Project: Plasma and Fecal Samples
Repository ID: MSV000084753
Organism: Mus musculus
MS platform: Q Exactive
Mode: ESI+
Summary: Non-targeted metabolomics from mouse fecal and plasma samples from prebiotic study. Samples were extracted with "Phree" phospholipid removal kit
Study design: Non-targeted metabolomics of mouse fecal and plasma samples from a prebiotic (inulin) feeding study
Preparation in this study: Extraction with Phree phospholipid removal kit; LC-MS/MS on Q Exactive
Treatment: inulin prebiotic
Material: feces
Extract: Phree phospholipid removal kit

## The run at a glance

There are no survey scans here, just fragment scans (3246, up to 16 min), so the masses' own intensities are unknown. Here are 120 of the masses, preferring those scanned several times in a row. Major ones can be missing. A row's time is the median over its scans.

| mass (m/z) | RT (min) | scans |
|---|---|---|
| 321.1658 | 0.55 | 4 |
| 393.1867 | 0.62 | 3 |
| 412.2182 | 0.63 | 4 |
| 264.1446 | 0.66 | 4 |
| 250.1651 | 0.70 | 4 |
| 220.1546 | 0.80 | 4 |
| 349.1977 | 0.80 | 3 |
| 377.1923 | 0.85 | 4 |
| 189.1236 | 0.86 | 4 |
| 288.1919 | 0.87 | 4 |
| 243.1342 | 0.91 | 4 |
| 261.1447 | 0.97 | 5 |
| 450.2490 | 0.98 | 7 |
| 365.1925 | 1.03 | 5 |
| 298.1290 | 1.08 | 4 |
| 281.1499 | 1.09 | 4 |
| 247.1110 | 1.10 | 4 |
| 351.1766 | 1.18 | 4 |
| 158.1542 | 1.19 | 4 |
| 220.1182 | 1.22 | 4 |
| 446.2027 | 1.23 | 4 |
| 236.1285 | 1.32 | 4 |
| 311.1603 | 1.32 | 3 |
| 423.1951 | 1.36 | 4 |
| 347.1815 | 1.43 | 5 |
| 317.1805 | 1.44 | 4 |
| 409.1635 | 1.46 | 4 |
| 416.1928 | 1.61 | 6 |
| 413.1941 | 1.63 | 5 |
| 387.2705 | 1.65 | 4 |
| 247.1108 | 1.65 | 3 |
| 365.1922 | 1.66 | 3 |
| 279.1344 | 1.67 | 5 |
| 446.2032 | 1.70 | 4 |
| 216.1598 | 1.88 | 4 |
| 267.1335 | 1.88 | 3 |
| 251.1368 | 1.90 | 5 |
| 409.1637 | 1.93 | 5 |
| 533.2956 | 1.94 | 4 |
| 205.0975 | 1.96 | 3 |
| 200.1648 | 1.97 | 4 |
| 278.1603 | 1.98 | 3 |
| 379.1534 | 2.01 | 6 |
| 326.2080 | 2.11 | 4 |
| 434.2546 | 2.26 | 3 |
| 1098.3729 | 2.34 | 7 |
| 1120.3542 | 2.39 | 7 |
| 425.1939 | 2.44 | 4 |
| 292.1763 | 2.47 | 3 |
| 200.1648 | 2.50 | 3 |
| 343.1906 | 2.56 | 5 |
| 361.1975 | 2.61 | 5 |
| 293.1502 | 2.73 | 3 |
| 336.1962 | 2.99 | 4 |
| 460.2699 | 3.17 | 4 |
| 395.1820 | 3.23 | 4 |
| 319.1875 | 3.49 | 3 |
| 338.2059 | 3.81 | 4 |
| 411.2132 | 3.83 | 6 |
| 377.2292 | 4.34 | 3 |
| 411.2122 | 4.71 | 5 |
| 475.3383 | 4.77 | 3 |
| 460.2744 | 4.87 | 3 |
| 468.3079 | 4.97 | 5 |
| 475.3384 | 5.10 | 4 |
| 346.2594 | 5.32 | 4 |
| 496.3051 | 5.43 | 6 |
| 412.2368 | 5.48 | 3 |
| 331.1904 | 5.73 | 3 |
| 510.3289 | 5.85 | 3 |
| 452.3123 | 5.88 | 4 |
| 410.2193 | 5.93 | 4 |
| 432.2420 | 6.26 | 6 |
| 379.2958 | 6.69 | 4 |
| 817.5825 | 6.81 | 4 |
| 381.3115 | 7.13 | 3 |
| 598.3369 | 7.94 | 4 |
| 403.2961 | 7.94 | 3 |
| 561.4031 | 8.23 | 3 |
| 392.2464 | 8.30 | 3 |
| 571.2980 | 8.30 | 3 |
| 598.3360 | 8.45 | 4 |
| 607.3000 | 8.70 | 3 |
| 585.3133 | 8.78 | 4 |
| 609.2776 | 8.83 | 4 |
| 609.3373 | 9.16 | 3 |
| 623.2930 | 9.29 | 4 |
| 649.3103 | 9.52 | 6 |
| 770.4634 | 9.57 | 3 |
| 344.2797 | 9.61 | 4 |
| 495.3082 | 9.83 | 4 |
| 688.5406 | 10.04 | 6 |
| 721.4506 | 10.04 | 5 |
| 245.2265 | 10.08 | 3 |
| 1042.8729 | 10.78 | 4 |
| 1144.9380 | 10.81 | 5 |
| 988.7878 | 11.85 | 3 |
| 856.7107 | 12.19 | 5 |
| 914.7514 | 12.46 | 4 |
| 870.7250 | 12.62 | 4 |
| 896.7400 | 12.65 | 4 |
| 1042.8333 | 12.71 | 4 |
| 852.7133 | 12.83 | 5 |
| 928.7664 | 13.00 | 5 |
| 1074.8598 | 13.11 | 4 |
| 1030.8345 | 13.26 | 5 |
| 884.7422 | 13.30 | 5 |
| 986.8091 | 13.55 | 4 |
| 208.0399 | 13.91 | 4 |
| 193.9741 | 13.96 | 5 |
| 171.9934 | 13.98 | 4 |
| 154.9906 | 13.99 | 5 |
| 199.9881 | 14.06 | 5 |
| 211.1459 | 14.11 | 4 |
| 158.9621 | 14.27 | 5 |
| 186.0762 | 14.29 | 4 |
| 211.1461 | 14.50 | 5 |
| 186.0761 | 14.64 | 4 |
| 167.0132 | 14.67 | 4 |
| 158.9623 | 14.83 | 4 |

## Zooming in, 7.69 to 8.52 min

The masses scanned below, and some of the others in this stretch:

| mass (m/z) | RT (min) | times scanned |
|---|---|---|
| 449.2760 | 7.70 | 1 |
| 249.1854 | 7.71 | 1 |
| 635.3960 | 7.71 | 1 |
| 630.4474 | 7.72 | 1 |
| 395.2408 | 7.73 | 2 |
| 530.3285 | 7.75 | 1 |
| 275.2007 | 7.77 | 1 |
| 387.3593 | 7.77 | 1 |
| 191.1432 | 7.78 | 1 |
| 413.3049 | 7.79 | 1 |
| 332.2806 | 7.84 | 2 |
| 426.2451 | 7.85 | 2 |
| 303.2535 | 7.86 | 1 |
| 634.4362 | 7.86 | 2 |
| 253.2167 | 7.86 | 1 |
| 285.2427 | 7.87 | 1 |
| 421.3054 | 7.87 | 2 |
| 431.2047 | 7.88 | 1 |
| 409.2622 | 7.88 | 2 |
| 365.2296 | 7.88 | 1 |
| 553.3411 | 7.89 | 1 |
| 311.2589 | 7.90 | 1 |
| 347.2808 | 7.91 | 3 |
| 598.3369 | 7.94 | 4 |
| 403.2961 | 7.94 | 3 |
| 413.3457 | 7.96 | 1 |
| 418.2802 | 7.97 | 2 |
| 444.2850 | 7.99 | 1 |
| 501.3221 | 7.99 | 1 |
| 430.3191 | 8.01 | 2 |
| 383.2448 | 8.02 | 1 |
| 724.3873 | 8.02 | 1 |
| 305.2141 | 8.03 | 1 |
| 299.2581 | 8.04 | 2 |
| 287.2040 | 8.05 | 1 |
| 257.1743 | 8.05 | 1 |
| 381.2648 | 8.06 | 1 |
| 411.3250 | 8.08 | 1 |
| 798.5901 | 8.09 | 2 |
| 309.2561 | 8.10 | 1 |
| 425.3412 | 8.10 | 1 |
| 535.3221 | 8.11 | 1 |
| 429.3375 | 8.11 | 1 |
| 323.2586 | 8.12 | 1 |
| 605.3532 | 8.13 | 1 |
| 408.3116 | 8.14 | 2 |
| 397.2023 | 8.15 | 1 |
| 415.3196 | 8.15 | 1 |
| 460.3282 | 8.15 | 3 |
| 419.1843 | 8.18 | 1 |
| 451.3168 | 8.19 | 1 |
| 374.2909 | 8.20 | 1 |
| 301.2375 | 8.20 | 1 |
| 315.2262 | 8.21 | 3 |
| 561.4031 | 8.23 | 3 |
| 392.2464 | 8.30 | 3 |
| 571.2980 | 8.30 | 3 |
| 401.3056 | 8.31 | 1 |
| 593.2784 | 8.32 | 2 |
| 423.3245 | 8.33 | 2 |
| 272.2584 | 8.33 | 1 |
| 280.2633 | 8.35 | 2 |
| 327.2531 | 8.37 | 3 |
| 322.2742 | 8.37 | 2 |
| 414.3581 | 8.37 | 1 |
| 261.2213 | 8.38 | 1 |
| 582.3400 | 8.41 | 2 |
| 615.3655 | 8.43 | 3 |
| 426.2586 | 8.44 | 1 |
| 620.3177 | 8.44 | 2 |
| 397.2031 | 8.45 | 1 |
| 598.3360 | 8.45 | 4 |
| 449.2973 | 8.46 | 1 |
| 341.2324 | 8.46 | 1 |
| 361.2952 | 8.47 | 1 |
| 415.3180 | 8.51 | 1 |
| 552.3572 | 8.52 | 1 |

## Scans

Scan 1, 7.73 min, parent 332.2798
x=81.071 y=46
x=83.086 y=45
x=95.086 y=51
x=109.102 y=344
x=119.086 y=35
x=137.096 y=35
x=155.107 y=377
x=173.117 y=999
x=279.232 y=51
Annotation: C18H38NO4+; most likely C18H34O4 as [M+NH4]+. No structure assigned. Class: Fatty Acyls.

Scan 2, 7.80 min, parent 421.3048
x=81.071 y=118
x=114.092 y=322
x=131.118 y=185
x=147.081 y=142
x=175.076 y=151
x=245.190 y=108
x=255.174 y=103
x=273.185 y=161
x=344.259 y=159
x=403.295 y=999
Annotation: C24H41N2O4+; most likely C24H40N2O4 as [M+H]+. No structure assigned.

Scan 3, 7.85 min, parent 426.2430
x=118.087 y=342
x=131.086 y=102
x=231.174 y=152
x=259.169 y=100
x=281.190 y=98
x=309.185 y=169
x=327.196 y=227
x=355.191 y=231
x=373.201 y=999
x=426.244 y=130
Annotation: By mass alone: 131.086 C10H11+, 118.087 C5H12NO2+.

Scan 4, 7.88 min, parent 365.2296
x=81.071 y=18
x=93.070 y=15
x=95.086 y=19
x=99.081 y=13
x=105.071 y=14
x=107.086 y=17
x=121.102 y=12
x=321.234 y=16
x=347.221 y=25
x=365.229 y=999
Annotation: Ion formula C19H34NaO5+; adduct and structure open. Another ion of the same compound would help confirm this.

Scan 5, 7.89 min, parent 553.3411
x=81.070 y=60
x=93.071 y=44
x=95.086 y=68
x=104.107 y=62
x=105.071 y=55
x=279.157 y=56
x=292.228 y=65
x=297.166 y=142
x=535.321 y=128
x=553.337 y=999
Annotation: By mass alone: 105.071 C8H9+, 104.107 C5H14NO+, 95.086 C7H11+, 93.071 C7H9+, 81.070 C6H9+. Commonly read as 104.107 (choline), though other structures fit.

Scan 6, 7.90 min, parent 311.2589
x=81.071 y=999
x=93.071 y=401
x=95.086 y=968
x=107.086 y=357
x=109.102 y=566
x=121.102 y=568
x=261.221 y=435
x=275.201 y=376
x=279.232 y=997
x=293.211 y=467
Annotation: Assigned product ions: 95.086 C7H11+, 81.071 C6H9+. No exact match. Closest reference: FA 18:1 ([M+H]+ 283.2632), shifted by +27.9949 (+CO). That gives C19H34O3 ([M+H]+). Treat the relationship as a lead only.

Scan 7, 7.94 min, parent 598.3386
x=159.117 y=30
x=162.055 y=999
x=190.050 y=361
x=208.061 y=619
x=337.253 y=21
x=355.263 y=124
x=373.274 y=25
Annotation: Formula candidates: C34H48NO8+, score 0.71. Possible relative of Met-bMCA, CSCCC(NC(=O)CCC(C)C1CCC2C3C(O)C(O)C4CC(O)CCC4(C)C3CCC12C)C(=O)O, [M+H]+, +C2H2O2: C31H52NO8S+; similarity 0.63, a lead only.

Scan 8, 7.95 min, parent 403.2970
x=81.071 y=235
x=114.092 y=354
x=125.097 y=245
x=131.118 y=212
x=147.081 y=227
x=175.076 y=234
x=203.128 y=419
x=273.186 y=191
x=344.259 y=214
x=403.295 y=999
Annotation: Elutes with scan 2, and together they fit one molecule, C24H40N2O4, as [M+H]+ there and [M+H-H2O]+ here. That would make the ion C24H39N2O3+.

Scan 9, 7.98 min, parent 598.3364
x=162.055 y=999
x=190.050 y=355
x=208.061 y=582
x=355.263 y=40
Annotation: Formula candidates: C27H53NO11P+, score 0.51; C34H48NO8+, score 0.21. Top candidate: [M+H]+ of C27H52NO11P.

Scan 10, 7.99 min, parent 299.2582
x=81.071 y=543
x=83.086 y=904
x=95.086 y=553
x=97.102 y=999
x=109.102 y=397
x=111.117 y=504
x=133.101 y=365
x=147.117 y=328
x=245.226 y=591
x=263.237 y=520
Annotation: Losses from the precursor: 2 H2O to 263.237, 3 H2O to 245.226. C18H35O3+; most likely C18H34O3 as [M+H]+. No structure assigned.
Ranked candidates for C18H34O3 [M+H]+: FA 18:1+1O, CCCCCCCCC1OC1CCCCCCCC(=O)O (15%); 10-Oxooctadecanoic acid, CCCCCCCCC(=O)CCCCCCCCC(=O)O (5%); 12-Oxooctadecanoic acid, CCCCCCC(=O)CCCCCCCCCCC(=O)O (4%); something else (76%)

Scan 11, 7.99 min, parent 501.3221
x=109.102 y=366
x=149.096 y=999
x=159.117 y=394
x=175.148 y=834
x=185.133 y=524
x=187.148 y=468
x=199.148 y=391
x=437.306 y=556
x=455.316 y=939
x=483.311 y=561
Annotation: Fragments: 483.311 C30H43O5+, 455.316 C29H43O4+, 175.148 C13H19+, 149.096 C10H13O+. Ion formula C30H45O6+; adduct and structure open. Class: Prenol lipids.

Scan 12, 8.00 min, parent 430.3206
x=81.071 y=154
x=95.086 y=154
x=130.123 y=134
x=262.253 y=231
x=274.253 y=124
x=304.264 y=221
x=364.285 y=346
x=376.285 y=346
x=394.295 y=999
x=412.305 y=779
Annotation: By mass alone: 130.123 C7H16NO+, 95.086 C7H11+, 81.071 C6H9+.

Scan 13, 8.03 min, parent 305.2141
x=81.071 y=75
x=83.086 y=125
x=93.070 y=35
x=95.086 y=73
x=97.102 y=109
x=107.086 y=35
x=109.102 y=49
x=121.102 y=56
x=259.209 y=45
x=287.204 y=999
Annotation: Fragment formulas: 287.204 C16H31O2S+, 121.102 C9H13+, 97.102 C7H13+, 95.086 C7H11+, 83.086 C6H11+, 81.071 C6H9+. C16H33O3S+; most likely C16H32O3S as [M+H]+. No structure assigned.

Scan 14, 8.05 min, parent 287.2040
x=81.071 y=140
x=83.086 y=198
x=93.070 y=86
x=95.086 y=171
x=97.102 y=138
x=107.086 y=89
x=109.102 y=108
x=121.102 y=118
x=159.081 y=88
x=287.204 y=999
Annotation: Appears at about the same time as scan 13, and the two masses fit one molecule, C16H32O3S, as [M+H]+ there and [M+H-H2O]+ here. So this ion is probably C16H31O2S+.

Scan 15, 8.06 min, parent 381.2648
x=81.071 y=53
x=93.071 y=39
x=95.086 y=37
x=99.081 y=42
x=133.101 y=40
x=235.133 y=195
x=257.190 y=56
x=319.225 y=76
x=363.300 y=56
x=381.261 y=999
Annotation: By mass alone: 133.101 C10H13+, 99.081 C6H11O+, 95.086 C7H11+, 93.071 C7H9+, 81.071 C6H9+.

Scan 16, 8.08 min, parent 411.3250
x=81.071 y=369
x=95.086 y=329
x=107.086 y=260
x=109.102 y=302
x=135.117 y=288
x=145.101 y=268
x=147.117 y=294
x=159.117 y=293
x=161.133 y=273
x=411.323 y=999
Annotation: Level 3: related to the [M+H-H2O]+ ion of 24-oxocholesterol (LMST01010133), CC(C)C(=O)CCC(C)C1CCC2C3CC=C4CC(O)CCC4(C)C3CCC12C, with +CO (+27.9949 Da). Ion formula C28H43O2+. Treat the relationship as a lead only.

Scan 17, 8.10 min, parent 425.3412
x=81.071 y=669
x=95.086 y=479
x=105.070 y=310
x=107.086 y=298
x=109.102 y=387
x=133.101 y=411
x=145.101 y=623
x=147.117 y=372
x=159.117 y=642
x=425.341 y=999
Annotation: Assigned ions: 159.117 C12H15+, 81.071 C6H9+. Ion formula C29H45O2+; adduct and structure open. Class: Steroids and steroid derivatives.

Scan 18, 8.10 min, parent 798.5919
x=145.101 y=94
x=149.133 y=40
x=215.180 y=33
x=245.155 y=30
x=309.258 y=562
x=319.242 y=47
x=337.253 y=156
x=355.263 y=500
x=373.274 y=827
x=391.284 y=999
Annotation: Tentatively 12-Ketolithocholic acid, CC(CCC(=O)O)C1CCC2C3CCC4CC(O)CCC4(C)C3CC(=O)C12C or a related isomer (C24H38O4, [2M+NH4]+). Another ion of the same compound would help confirm this.

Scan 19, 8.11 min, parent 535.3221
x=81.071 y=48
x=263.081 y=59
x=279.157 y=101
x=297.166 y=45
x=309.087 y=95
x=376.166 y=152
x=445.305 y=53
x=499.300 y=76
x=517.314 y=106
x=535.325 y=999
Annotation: Losses from the precursor: H2O to 517.314, 2 H2O to 499.300. By mass alone: 81.071 C6H9+.

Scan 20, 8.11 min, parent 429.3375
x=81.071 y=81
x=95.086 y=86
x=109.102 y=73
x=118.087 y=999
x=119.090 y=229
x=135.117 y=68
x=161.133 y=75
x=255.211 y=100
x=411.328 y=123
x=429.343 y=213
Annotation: Losses from the precursor: H2O to 411.328. Fragments: 411.328 C28H43O2+, 255.211 C19H27+, 161.133 C12H17+, 109.102 C8H13+, 95.086 C7H11+, 81.071 C6H9+. Ion formula C28H45O3+; adduct and structure open. Some main peaks are unassigned, so the spectrum may be mixed.

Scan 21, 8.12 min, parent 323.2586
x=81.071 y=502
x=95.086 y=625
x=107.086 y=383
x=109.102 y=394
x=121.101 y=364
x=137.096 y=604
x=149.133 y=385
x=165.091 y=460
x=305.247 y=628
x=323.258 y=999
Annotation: Peaks explained: 165.091 C10H13O2+, 137.096 C9H13O+, 95.086 C7H11+, 81.071 C6H9+. Ion formula C20H35O3+; adduct and structure open.

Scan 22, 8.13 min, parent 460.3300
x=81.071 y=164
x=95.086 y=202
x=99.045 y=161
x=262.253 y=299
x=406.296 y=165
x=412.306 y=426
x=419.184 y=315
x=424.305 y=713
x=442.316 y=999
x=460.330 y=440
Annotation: By mass alone: 99.045 C5H7O2+, 95.086 C7H11+, 81.071 C6H9+.

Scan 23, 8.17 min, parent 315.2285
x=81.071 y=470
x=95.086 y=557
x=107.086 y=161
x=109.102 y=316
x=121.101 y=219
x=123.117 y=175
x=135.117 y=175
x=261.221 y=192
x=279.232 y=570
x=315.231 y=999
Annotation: Tentative composition C19H32NaO2+.

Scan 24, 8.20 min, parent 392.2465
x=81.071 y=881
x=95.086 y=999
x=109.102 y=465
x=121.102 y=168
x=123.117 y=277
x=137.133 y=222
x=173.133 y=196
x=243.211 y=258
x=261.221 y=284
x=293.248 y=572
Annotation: C19H38NO5S+; most likely C19H34O5S as [M+NH4]+. No structure assigned.

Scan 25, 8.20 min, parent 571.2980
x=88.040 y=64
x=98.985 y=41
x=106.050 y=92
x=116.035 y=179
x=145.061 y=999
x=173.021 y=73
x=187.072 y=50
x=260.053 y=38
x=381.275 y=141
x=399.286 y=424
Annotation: Tentative composition C24H48N2O11P+. Class: Carboxylic acids and derivatives.

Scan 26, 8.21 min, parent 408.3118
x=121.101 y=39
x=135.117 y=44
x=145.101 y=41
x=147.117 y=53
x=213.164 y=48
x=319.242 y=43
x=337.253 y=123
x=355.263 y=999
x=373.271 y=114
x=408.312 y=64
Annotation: Elutes with scan 18, and the two masses fit one molecule, C24H38O4, as [2M+NH4]+ there and [M+NH4]+ here. From this scan alone: Tentatively 7alpha-hydroxy-3-oxo-5beta-cholan-24-oate, CC(CCC(=O)O)C1CCC2C3C(O)CC4CC(=O)CCC4(C)C3CCC12C or a related isomer (C24H38O4, [M+NH4]+). Class: Steroids and steroid derivatives.

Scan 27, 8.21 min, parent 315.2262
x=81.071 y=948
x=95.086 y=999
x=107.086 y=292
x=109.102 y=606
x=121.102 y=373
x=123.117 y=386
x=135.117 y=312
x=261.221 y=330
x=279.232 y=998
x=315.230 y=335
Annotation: By mass alone: 123.117 C9H15+, 121.102 C9H13+, 109.102 C8H13+, 95.086 C7H11+, 81.071 C6H9+.

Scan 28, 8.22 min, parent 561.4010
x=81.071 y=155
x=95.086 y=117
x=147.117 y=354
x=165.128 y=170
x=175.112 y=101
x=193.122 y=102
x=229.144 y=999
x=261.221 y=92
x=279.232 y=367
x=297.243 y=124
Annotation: C30H57O9+; most likely C30H56O9 as [M+H]+. No structure assigned.

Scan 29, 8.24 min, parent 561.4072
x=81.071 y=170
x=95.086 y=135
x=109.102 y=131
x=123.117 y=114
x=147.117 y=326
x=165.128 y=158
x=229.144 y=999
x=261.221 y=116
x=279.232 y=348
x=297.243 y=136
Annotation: By mass alone: 165.128 C11H17O+, 147.117 C11H15+, 109.102 C8H13+, 95.086 C7H11+, 81.071 C6H9+. Formula candidates: C34H58O4P+, score 0.24.

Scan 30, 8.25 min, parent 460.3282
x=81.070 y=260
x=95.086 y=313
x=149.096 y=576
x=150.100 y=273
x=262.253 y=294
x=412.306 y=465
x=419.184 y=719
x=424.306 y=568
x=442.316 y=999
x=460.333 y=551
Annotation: By mass alone: 149.096 C10H13O+, 95.086 C7H11+, 81.070 C6H9+.

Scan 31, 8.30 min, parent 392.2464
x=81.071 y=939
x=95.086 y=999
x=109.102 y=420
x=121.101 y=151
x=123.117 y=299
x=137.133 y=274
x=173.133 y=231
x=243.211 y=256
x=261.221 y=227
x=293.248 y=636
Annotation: C19H38NO5S+; most likely C19H34O5S as [M+NH4]+. No structure assigned.

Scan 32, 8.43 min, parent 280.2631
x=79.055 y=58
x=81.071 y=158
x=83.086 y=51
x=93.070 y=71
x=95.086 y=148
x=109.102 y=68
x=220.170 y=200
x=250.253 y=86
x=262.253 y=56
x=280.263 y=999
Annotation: Losses from the precursor: H2O to 262.253, CH2O to 250.253. Assigned ions: 250.253 C17H32N+, 109.102 C8H13+, 95.086 C7H11+, 93.070 C7H9+, 81.071 C6H9+, 79.055 C6H7+. Ion formula C18H34NO+; adduct and structure open.

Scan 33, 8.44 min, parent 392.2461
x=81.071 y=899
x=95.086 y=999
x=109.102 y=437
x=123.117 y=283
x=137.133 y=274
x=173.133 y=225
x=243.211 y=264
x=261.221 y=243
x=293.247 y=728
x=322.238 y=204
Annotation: Tentative composition C19H38NO5S+.

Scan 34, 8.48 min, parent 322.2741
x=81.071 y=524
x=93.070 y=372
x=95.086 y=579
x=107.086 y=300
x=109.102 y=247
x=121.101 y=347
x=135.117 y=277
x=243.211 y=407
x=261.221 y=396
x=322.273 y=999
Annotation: Peaks explained: 261.221 C18H29O+, 243.211 C18H27+, 95.086 C7H11+, 81.071 C6H9+. Ion formula C20H36NO2+; adduct and structure open.

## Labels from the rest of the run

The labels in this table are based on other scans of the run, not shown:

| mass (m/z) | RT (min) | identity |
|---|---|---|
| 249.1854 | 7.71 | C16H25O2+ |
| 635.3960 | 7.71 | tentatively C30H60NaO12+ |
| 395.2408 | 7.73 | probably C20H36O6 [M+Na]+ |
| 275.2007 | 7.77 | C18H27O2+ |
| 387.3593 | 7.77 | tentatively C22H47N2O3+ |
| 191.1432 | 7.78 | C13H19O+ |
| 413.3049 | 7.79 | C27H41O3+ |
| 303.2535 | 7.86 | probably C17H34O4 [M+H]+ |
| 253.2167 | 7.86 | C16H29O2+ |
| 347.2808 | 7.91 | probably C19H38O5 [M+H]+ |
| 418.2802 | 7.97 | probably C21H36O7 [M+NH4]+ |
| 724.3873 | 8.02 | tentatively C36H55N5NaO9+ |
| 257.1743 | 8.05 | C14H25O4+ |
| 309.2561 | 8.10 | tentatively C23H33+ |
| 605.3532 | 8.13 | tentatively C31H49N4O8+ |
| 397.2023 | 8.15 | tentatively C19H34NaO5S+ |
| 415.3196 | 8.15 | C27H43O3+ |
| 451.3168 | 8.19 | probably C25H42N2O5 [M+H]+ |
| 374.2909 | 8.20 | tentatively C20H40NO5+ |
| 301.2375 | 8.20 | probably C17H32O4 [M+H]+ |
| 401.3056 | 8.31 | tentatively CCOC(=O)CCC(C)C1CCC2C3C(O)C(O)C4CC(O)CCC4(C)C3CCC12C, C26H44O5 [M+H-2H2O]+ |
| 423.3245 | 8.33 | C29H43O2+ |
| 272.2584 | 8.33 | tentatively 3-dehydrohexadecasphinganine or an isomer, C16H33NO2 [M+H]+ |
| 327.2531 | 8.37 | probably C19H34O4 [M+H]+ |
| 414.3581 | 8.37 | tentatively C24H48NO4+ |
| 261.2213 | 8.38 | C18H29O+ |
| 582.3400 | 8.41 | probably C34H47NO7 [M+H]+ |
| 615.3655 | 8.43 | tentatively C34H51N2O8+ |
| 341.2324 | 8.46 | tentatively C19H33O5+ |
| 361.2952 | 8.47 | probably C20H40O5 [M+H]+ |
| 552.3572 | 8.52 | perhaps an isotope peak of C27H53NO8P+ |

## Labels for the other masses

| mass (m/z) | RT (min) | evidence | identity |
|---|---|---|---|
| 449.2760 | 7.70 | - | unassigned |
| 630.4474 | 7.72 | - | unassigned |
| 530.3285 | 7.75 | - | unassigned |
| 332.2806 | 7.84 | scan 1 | probably C18H34O4 [M+NH4]+ |
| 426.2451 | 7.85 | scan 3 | unassigned |
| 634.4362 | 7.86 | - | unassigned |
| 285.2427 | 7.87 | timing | probably [M+H-H2O]+ of the molecule that gives 303.2535 (C17H34O4) |
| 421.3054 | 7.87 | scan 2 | probably C24H40N2O4 [M+H]+ |
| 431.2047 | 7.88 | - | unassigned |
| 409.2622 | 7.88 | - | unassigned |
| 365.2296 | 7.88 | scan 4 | probably C19H34NaO5+ |
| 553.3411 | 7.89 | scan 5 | unassigned |
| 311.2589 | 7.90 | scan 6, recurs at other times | probably C19H34O3 [M+H]+ (perhaps background, or a peak's tail) |
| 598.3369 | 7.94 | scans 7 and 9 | unassigned |
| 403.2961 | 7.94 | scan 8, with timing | probably [M+H-H2O]+ of the molecule that gives 421.3054 (C24H40N2O4) |
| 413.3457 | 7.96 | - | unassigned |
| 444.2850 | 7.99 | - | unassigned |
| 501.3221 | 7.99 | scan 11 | C30H45O6+ |
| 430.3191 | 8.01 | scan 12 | unassigned |
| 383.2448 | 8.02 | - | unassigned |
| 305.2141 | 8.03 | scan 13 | probably C16H32O3S [M+H]+ |
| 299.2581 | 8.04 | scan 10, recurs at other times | probably C18H34O3 [M+H]+ (perhaps background, or a peak's tail) |
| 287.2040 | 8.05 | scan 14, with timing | probably [M+H-H2O]+ of the molecule that gives 305.2141 (C16H32O3S) |
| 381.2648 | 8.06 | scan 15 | unassigned |
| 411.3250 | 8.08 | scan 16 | C28H43O2+ |
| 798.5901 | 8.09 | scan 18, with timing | tentatively 12-Ketolithocholic acid or an isomer, C24H38O4 [2M+NH4]+, though it may just be [2M+NH4]+ of the molecule that gives 408.3116 (tentatively 7alpha-hydroxy-3-oxo-5beta-cholan-24-oate or an isomer) |
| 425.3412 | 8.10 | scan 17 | C29H45O2+ |
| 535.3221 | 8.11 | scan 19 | unassigned |
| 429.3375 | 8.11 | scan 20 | probably C28H45O3+ (the spectrum may be mixed) |
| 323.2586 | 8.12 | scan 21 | C20H35O3+ |
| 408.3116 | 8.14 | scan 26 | tentatively 7alpha-hydroxy-3-oxo-5beta-cholan-24-oate or an isomer, C24H38O4 [M+NH4]+ |
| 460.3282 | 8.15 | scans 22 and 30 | unassigned |
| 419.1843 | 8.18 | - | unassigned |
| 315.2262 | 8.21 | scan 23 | tentatively C19H32NaO2+ |
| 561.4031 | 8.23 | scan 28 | probably C30H56O9 [M+H]+ |
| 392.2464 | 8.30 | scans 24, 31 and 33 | probably C19H34O5S [M+NH4]+ |
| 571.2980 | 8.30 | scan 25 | tentatively C24H48N2O11P+ |
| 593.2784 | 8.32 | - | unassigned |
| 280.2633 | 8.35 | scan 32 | C18H34NO+ |
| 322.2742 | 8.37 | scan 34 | C20H36NO2+ |
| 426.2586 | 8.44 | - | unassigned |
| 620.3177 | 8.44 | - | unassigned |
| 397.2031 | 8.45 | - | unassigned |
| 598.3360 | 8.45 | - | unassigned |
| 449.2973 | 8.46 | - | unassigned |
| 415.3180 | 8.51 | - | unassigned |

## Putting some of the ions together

- At 7.86 min, 2 masses probably come from one molecule, C17H34O4: 303.2535 [M+H]+ and 285.2427 [M+H-H2O]+.
- At 7.87 min, 2 masses probably come from one molecule, C24H40N2O4: 421.3054 [M+H]+ and 403.2961 [M+H-H2O]+.
- At 8.03 min, 2 masses probably come from one molecule, C16H32O3S: 305.2141 [M+H]+ and 287.2040 [M+H-H2O]+.